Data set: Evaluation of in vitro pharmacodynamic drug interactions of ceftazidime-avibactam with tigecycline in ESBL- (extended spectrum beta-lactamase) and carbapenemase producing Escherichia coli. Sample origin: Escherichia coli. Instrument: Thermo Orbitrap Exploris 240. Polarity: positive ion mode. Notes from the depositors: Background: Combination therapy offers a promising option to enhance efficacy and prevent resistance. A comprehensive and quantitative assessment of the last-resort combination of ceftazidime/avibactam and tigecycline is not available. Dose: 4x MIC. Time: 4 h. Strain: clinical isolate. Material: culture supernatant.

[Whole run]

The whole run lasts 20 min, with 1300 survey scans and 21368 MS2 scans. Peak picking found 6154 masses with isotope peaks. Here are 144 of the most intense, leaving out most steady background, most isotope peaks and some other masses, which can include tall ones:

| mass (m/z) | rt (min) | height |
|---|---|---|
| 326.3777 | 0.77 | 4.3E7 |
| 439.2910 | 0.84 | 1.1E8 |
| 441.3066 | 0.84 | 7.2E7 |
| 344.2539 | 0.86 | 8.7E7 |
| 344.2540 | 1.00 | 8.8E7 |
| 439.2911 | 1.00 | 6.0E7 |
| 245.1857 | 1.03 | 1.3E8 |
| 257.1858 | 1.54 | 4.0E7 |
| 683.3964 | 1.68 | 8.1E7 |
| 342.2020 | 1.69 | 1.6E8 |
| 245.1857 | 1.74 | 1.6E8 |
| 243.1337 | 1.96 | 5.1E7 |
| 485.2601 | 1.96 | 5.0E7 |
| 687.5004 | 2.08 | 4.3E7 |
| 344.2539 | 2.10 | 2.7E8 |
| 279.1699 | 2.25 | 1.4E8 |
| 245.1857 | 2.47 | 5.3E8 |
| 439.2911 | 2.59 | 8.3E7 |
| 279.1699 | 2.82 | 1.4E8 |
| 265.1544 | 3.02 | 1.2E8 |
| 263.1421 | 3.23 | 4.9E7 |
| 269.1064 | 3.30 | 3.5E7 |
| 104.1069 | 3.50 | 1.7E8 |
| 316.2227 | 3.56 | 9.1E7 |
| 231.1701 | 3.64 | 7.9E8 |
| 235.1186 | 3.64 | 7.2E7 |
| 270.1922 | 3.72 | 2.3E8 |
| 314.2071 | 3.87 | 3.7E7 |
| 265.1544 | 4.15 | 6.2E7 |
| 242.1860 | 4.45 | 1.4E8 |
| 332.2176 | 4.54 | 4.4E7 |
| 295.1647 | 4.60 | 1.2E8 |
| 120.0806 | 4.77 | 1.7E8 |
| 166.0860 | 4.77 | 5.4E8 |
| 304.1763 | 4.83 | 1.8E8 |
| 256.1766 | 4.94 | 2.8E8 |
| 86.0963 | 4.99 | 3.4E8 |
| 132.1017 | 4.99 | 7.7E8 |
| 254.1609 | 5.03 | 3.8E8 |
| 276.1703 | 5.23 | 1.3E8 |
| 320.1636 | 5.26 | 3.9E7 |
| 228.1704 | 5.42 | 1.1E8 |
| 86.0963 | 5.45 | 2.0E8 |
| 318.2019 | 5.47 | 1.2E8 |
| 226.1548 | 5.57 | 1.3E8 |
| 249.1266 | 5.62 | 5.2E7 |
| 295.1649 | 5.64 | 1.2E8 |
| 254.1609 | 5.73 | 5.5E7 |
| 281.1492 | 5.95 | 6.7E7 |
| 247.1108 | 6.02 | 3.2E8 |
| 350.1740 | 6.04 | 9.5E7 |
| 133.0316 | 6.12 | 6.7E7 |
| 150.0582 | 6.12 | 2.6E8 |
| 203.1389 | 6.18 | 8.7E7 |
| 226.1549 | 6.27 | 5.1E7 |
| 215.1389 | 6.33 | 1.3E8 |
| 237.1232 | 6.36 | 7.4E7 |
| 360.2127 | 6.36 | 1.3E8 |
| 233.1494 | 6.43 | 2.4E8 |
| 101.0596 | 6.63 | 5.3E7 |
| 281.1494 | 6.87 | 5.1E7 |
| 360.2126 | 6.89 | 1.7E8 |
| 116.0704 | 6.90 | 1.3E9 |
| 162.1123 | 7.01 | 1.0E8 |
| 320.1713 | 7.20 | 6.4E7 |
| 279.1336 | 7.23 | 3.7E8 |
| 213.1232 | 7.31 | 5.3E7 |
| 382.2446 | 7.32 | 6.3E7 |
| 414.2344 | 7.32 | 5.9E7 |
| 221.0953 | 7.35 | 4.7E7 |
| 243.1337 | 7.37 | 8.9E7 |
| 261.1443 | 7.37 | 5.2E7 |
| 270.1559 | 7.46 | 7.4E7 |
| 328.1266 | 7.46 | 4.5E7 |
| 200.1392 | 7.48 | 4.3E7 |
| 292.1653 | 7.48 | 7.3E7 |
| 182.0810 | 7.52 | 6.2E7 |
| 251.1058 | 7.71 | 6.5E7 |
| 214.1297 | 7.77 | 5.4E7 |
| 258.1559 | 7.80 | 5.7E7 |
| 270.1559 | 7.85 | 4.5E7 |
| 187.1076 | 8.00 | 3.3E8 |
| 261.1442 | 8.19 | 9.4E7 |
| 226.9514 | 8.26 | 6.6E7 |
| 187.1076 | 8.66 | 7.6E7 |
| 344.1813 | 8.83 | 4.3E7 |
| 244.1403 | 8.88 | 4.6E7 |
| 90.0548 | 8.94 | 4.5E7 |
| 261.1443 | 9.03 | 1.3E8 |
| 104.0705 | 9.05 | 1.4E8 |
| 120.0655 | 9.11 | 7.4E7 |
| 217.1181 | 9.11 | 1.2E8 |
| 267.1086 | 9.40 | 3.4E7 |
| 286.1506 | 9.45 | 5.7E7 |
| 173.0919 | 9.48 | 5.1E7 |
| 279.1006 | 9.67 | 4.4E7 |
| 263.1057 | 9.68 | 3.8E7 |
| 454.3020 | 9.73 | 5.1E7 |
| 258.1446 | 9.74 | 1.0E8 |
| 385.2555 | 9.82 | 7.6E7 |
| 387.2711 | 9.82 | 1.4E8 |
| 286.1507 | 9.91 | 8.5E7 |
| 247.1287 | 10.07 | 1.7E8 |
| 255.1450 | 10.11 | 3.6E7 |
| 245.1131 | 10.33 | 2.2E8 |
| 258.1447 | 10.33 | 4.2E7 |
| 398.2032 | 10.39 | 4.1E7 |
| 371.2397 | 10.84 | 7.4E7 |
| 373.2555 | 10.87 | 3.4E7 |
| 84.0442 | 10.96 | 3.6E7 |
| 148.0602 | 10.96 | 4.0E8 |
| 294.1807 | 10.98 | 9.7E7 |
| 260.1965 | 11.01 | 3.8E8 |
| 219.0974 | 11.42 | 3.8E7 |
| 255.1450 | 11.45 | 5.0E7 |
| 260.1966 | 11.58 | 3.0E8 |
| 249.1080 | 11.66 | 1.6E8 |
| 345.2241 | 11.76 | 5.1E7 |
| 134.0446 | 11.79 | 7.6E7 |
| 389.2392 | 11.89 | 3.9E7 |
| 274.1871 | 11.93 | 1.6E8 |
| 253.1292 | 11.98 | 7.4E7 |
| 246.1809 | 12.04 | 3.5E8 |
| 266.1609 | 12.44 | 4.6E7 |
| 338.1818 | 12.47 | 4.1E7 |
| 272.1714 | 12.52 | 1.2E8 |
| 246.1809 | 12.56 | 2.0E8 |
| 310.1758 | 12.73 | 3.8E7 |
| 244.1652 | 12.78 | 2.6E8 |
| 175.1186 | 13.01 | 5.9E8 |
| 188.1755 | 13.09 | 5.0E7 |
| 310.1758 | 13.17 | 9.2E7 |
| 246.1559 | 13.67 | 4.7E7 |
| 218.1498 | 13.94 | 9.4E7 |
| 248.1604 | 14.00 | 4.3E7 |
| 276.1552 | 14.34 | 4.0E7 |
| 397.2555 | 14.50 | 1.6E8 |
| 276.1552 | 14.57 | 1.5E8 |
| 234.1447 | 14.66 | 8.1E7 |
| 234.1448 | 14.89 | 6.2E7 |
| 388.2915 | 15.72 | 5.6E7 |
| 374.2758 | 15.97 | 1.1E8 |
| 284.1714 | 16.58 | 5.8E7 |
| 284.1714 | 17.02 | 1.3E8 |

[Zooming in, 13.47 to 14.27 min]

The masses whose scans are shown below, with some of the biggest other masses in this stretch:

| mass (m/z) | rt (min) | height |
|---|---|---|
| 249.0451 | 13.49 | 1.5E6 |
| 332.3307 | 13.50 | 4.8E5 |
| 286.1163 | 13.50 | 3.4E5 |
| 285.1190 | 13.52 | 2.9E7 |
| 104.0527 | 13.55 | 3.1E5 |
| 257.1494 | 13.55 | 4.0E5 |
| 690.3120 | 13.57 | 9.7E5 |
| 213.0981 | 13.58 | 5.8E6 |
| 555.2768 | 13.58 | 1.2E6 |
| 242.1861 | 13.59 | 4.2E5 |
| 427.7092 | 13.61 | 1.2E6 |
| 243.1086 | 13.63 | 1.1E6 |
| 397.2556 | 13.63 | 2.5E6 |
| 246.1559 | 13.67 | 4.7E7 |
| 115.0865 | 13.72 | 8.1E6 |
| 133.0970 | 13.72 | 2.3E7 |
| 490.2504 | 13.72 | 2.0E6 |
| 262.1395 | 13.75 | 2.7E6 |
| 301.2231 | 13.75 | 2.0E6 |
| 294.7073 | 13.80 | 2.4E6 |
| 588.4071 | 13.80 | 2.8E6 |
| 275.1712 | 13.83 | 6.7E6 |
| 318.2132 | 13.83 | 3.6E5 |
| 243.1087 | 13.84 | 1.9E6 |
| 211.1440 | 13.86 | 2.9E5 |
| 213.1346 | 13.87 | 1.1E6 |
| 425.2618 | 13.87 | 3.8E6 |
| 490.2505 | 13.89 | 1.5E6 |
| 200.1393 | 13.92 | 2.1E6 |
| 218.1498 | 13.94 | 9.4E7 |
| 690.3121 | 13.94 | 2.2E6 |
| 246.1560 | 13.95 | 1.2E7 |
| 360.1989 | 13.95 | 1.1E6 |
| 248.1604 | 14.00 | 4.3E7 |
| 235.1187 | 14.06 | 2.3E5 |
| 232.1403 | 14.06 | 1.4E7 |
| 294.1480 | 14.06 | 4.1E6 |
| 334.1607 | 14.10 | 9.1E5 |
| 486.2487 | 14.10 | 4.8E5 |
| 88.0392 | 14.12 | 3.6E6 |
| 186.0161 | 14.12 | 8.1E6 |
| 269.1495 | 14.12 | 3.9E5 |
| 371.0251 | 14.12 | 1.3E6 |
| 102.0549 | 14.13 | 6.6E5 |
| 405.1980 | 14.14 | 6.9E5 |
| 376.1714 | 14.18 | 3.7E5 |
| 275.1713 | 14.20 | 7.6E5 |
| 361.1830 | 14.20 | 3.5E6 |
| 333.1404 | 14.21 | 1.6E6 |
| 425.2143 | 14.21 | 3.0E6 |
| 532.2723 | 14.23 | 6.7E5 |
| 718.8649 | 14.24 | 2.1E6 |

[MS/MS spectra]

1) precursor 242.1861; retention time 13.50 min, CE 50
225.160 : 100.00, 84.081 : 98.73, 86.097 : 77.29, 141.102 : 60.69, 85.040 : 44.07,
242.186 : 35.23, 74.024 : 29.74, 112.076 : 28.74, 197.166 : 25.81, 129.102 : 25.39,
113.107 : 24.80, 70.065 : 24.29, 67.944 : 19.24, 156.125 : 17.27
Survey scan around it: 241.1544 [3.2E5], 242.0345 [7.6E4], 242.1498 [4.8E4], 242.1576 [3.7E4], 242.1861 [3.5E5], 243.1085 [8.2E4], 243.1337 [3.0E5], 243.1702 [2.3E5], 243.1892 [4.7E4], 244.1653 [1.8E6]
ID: Ion C12H24N3O2+, likely [M+H]+ of C12H23N3O2; structure open. Estimated probability 0.73.
Ranked candidates for C12H23N3O2 [M+H]+:
  3-(4-aminobutyl)-6-(2-methylpropyl)piperazine-2,5-dione, CC(C)CC1NC(=O)C(CCCCN)NC1=O 0.23
  3-(4-aminobutyl)-6-[(2S)-butan-2-yl]piperazine-2,5-dione, CCC(C)C1NC(=O)C(CCCCN)NC1=O (in silico) 0.04
  other 0.73

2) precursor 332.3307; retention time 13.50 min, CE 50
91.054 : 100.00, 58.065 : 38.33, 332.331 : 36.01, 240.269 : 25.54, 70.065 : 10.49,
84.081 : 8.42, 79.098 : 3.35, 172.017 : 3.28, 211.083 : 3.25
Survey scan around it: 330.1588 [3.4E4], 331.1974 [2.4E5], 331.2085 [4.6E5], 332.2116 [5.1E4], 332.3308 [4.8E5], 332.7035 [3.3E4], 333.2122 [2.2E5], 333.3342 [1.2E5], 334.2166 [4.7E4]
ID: [M]+ of C23H42N: Benzyl-dimethyl-tetradecylammonium, CCCCCCCCCCCCCC[N+](C)(C)Cc1ccccc1, or an isomer much like it. Estimated probability 0.96. Class: Benzene and substituted derivatives.

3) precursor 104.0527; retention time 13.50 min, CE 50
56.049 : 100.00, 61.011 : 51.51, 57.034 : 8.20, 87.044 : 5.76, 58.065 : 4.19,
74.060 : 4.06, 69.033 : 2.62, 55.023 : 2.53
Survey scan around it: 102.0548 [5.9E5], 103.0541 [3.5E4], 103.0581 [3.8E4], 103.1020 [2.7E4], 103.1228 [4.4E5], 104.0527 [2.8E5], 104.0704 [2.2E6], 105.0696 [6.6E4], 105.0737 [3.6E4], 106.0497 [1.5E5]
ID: Ion formula C4H10NS+; adduct and structure open. Possibly formed in the source. Estimated probability 1.00.

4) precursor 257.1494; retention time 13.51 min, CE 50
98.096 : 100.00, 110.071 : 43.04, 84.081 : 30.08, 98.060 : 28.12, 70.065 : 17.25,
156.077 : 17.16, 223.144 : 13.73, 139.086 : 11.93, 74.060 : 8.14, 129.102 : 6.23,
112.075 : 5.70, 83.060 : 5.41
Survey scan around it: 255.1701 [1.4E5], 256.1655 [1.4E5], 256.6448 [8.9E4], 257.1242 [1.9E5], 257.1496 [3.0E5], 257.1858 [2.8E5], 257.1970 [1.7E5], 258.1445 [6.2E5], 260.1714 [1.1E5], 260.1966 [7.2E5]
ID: Ion formula C12H21N2O4+; adduct and structure open. Estimated probability 0.99. Class: Carboxylic acids and derivatives.
Ranked candidates for C12H20N2O4 [M+H]+:
  CCC(C)C(NC(=O)CN1CCCC1=O)C(=O)O 0.10
  CC(C)CC(NC(=O)C1CCCN1C=O)C(=O)O (in silico) 0.06
  CCC(C)C(NC(=O)C1CCCN1C=O)C(=O)O (in silico) 0.05
  CC(C)CC(NC(=O)CN1CCCC1=O)C(=O)O 0.03
  other 0.76

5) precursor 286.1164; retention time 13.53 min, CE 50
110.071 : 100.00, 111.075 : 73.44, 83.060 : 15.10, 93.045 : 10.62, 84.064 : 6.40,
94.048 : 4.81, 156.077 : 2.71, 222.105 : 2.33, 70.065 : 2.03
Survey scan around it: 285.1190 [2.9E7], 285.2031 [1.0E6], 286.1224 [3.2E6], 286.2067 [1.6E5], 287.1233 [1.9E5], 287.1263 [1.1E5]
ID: [M+K]+ of C10H21N3O4; a weak lead is Thr-Lys, CC(O)C(N)C(=O)NC(CCCCN)C(=O)O or something close to it. Estimated probability 0.64. Class: Carboxylic acids and derivatives. This ion alone may not settle the call. The spectrum may be mixed.

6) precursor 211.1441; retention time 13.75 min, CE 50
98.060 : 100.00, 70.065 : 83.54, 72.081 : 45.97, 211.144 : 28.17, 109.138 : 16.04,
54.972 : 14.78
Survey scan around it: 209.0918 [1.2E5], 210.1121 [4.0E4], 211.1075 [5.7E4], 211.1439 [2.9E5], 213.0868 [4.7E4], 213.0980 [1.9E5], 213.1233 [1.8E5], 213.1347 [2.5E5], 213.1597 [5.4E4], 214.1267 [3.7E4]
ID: Ion C11H19N2O2+, likely [M+H]+ of C11H18N2O2; structure open. Estimated probability 0.86. Class: Carboxylic acids and derivatives.
Ranked candidates for C11H18N2O2 [M+H]+:
  Cyclo(proline-leucine), CC(C)CC1NC(=O)C2CCCN2C1=O 0.34
  other 0.66

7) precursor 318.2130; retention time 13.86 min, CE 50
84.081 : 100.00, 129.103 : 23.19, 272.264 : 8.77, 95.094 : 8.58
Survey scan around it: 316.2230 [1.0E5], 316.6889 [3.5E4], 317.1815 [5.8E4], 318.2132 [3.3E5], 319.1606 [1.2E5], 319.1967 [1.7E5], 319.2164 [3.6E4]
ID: Ion formula probably C13H28N5O4+. This ion alone may not settle the call. Estimated probability 0.83.

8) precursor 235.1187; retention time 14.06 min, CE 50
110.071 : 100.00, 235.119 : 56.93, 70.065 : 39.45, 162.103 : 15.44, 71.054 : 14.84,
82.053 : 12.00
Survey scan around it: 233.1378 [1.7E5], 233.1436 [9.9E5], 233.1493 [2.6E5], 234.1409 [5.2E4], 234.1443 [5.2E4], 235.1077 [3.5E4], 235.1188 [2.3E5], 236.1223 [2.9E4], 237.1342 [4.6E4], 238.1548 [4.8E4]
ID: Ion formula C11H15N4O2+; adduct and structure open. Estimated probability 1.00. Class: Carboxylic acids and derivatives.

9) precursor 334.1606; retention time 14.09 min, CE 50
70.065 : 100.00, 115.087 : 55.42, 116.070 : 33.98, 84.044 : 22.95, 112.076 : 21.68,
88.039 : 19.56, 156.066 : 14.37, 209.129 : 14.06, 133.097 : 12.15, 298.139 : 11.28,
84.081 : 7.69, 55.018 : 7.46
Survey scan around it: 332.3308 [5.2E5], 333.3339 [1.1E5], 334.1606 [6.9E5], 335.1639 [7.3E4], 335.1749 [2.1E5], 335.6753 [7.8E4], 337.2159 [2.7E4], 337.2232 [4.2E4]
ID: Ion C13H24N3O7+, likely [M+H]+ of C13H23N3O7; structure open. Estimated probability 0.98. Class: Carboxylic acids and derivatives.

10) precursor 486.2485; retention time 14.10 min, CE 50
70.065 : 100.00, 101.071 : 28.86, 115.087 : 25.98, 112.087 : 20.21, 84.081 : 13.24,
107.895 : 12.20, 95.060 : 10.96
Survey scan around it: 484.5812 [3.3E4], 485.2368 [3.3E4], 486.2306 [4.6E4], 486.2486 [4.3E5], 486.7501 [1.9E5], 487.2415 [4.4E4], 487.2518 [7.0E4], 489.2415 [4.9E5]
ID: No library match. Formula: undetermined. Small ions: 115.087 C5H11N2O+, 112.087 C5H10N3+, 101.071 C4H9N2O+, 84.081 C5H10N+, 70.065 C4H8N+. Possible markers: 70.065 (proline immonium).

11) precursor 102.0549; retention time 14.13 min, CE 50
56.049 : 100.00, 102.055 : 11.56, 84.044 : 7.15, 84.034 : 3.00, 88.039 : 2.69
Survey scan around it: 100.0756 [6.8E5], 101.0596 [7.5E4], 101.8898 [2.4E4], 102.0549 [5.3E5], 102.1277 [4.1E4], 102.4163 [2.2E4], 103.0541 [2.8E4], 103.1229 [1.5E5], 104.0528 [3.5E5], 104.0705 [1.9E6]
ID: Ion formula C4H8NO2+; adduct and structure open. Estimated probability 1.00. Class: Carboxylic acids and derivatives. Possibly formed in the source.

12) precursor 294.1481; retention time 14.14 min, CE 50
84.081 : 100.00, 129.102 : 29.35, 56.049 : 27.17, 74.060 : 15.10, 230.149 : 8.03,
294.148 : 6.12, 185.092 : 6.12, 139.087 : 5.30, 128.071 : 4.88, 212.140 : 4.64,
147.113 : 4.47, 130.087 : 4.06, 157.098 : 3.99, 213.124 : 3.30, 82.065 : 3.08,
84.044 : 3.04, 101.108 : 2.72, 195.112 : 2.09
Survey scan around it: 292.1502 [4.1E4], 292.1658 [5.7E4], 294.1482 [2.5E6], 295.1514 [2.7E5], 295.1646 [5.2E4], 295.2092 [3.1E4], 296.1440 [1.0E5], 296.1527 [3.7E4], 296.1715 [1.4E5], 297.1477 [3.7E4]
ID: Ion C11H24N3O4S+, likely [M+H]+ of C11H23N3O4S; structure open. Estimated probability 0.99. Class: Carboxylic acids and derivatives.
Ranked candidates for C11H23N3O4S [M+H]+:
  2-(2,6-diaminohexanoylamino)-4-methylsulfinylbutanoic acid, CS(=O)CCC(NC(=O)C(N)CCCCN)C(=O)O 0.25
  CS(=O)CCC(N)C(=O)NC(CCCCN)C(=O)O (in silico) 0.06
  other 0.69

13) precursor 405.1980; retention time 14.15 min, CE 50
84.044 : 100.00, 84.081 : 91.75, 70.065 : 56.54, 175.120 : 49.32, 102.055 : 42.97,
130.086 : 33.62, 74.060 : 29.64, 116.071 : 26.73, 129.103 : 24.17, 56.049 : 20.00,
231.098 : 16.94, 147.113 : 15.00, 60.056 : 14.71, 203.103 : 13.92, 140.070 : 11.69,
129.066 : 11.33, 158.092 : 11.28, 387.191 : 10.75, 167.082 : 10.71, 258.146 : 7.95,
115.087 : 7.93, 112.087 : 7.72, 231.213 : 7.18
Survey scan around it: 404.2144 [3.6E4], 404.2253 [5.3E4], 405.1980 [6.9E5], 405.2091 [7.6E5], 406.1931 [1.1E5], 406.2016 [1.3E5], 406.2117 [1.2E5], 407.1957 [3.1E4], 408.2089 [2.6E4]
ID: Ion C16H29N4O8+, likely [M+H]+ of C16H28N4O8; structure open. Estimated probability 0.96. Class: Polypeptides.

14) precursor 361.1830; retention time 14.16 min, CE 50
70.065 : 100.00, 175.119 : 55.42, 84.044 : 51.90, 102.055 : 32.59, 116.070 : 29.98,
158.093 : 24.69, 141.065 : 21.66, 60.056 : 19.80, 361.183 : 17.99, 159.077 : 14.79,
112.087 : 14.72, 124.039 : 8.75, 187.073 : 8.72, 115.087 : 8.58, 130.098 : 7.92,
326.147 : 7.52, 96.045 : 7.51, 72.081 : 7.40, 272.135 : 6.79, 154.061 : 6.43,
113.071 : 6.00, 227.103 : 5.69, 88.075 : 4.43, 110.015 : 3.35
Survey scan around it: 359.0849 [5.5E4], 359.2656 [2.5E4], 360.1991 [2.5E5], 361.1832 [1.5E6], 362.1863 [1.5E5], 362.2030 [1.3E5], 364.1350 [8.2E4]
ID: Ion C13H25N6O6+, likely [M+H]+ of C13H24N6O6; structure open. Estimated probability 1.00. Class: Polypeptides.
Ranked candidates for C13H24N6O6 [M+H]+:
  GER, NCC(=O)NC(CCC(=O)O)C(=O)NC(CCCN=C(N)N)C(=O)O 0.48
  other 0.52

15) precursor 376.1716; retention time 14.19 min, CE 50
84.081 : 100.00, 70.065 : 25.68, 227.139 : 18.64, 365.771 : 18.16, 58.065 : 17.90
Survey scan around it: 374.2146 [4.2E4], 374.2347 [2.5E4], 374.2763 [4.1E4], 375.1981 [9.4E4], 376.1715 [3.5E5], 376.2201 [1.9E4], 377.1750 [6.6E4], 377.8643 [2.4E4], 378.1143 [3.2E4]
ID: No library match. Candidate ion formulas, none certain: C15H26N3O8+, score 0.13. Small ions: 84.081 C5H10N+, 70.065 C4H8N+, 58.065 C3H8N+. Possible markers: 84.081 (lysine or pipecolate immonium), 70.065 (proline immonium).

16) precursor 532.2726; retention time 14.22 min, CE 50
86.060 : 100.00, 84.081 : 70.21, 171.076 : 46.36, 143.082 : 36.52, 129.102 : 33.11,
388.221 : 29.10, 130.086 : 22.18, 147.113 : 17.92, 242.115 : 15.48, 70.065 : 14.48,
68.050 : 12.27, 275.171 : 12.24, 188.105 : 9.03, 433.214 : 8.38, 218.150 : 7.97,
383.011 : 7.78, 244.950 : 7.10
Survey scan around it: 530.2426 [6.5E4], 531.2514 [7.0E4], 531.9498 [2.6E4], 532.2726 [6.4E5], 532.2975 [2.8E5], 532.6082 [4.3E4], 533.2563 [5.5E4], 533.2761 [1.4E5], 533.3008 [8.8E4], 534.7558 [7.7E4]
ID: Ion C21H38N7O9+, likely [M+H]+ of C21H37N7O9; structure open. Estimated probability 0.96. Class: Carboxylic acids and derivatives.

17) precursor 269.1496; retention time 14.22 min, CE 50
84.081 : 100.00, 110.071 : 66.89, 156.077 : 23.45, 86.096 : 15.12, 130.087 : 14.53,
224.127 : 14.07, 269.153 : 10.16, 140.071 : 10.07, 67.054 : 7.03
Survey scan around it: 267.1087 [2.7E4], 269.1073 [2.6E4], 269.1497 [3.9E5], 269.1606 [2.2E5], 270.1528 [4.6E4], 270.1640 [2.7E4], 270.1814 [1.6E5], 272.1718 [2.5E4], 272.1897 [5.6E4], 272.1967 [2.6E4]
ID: Ion formula probably C13H21N2O4+. Estimated probability 0.79. Class: Carboxylic acids and derivatives.

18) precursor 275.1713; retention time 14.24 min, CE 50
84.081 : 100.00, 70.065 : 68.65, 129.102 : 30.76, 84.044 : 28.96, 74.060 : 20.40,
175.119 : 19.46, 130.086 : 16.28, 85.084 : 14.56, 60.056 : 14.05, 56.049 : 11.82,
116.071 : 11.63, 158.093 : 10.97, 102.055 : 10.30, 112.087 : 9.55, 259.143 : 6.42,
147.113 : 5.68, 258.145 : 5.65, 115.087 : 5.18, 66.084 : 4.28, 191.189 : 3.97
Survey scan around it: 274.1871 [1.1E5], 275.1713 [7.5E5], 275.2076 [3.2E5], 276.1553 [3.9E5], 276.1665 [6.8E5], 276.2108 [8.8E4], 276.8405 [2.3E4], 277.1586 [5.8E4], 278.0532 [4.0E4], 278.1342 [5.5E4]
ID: Ion formula C11H23N4O4+; adduct and structure open. Estimated probability 1.00.

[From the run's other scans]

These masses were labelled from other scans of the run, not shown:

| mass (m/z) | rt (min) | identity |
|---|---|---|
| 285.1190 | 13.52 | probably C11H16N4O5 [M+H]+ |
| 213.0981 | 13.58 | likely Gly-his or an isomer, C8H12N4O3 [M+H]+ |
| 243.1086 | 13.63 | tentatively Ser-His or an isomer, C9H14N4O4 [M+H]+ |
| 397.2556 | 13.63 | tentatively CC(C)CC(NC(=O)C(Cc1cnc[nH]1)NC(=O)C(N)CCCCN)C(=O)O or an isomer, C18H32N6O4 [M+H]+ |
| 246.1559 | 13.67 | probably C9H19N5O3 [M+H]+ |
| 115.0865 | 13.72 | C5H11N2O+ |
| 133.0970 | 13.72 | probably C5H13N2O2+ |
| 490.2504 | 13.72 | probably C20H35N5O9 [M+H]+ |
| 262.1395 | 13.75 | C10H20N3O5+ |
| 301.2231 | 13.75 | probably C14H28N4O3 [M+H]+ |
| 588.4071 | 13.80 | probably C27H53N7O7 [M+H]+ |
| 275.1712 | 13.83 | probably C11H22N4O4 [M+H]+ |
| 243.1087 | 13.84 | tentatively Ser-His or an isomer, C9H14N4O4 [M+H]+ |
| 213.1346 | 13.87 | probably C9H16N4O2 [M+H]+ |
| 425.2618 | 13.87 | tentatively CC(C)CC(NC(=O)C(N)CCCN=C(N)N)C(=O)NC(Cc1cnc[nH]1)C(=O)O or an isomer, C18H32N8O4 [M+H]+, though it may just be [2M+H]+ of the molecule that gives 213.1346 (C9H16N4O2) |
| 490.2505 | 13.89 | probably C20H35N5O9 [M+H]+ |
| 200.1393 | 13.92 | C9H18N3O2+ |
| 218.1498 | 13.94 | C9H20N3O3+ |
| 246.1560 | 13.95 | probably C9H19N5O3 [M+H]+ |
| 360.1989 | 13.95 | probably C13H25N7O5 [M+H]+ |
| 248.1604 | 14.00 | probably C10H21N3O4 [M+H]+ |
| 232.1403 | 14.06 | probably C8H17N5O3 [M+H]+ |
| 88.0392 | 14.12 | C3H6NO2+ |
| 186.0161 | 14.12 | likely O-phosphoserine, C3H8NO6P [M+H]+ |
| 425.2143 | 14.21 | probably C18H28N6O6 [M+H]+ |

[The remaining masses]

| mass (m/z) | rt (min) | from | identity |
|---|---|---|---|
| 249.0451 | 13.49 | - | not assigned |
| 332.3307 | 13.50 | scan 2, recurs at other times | Benzyl-dimethyl-tetradecylammonium or an isomer, C23H42N [M]+, usually a lab contaminant (perhaps background, or a peak's tail) |
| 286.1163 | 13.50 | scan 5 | tentatively Thr-Lys or an isomer, C10H21N3O4 [M+K]+ (the spectrum may be mixed) |
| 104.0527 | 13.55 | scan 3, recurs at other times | C4H10NS+ (perhaps background, or a peak's tail) |
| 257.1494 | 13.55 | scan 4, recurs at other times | C12H21N2O4+ (perhaps background, or a peak's tail) |
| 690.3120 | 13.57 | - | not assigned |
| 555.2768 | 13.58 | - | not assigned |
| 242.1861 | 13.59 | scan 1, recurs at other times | probably C12H23N3O2 [M+H]+ (perhaps background, or a peak's tail) |
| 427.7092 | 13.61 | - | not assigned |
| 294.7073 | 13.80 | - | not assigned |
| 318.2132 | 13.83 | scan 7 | tentatively C13H28N5O4+ |
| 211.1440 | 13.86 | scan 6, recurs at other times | probably C11H18N2O2 [M+H]+ (perhaps background, or a peak's tail) |
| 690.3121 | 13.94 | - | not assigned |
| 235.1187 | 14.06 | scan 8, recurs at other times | C11H15N4O2+ (perhaps background, or a peak's tail) |
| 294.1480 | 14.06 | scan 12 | probably C11H23N3O4S [M+H]+ |
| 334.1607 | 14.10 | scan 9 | probably C13H23N3O7 [M+H]+ |
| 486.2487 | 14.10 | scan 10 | not assigned |
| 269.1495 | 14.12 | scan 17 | tentatively C13H21N2O4+ |
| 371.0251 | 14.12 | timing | probably [2M+H]+ of the molecule that gives 186.0161 (likely O-phosphoserine) |
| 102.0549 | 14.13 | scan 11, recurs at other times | C4H8NO2+ (perhaps background, or a peak's tail) |
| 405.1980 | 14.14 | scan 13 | probably C16H28N4O8 [M+H]+ |
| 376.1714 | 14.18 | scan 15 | not assigned |
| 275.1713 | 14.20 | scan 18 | C11H23N4O4+ |
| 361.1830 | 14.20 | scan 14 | probably C13H24N6O6 [M+H]+ |
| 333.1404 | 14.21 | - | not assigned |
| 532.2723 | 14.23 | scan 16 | probably C21H37N7O9 [M+H]+ |
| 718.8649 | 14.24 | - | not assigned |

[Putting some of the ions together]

- At 14.12 min, 2 masses probably come from one molecule, likely O-phosphoserine (C3H8NO6P): 186.0161 [M+H]+ and 371.0251 [2M+H]+.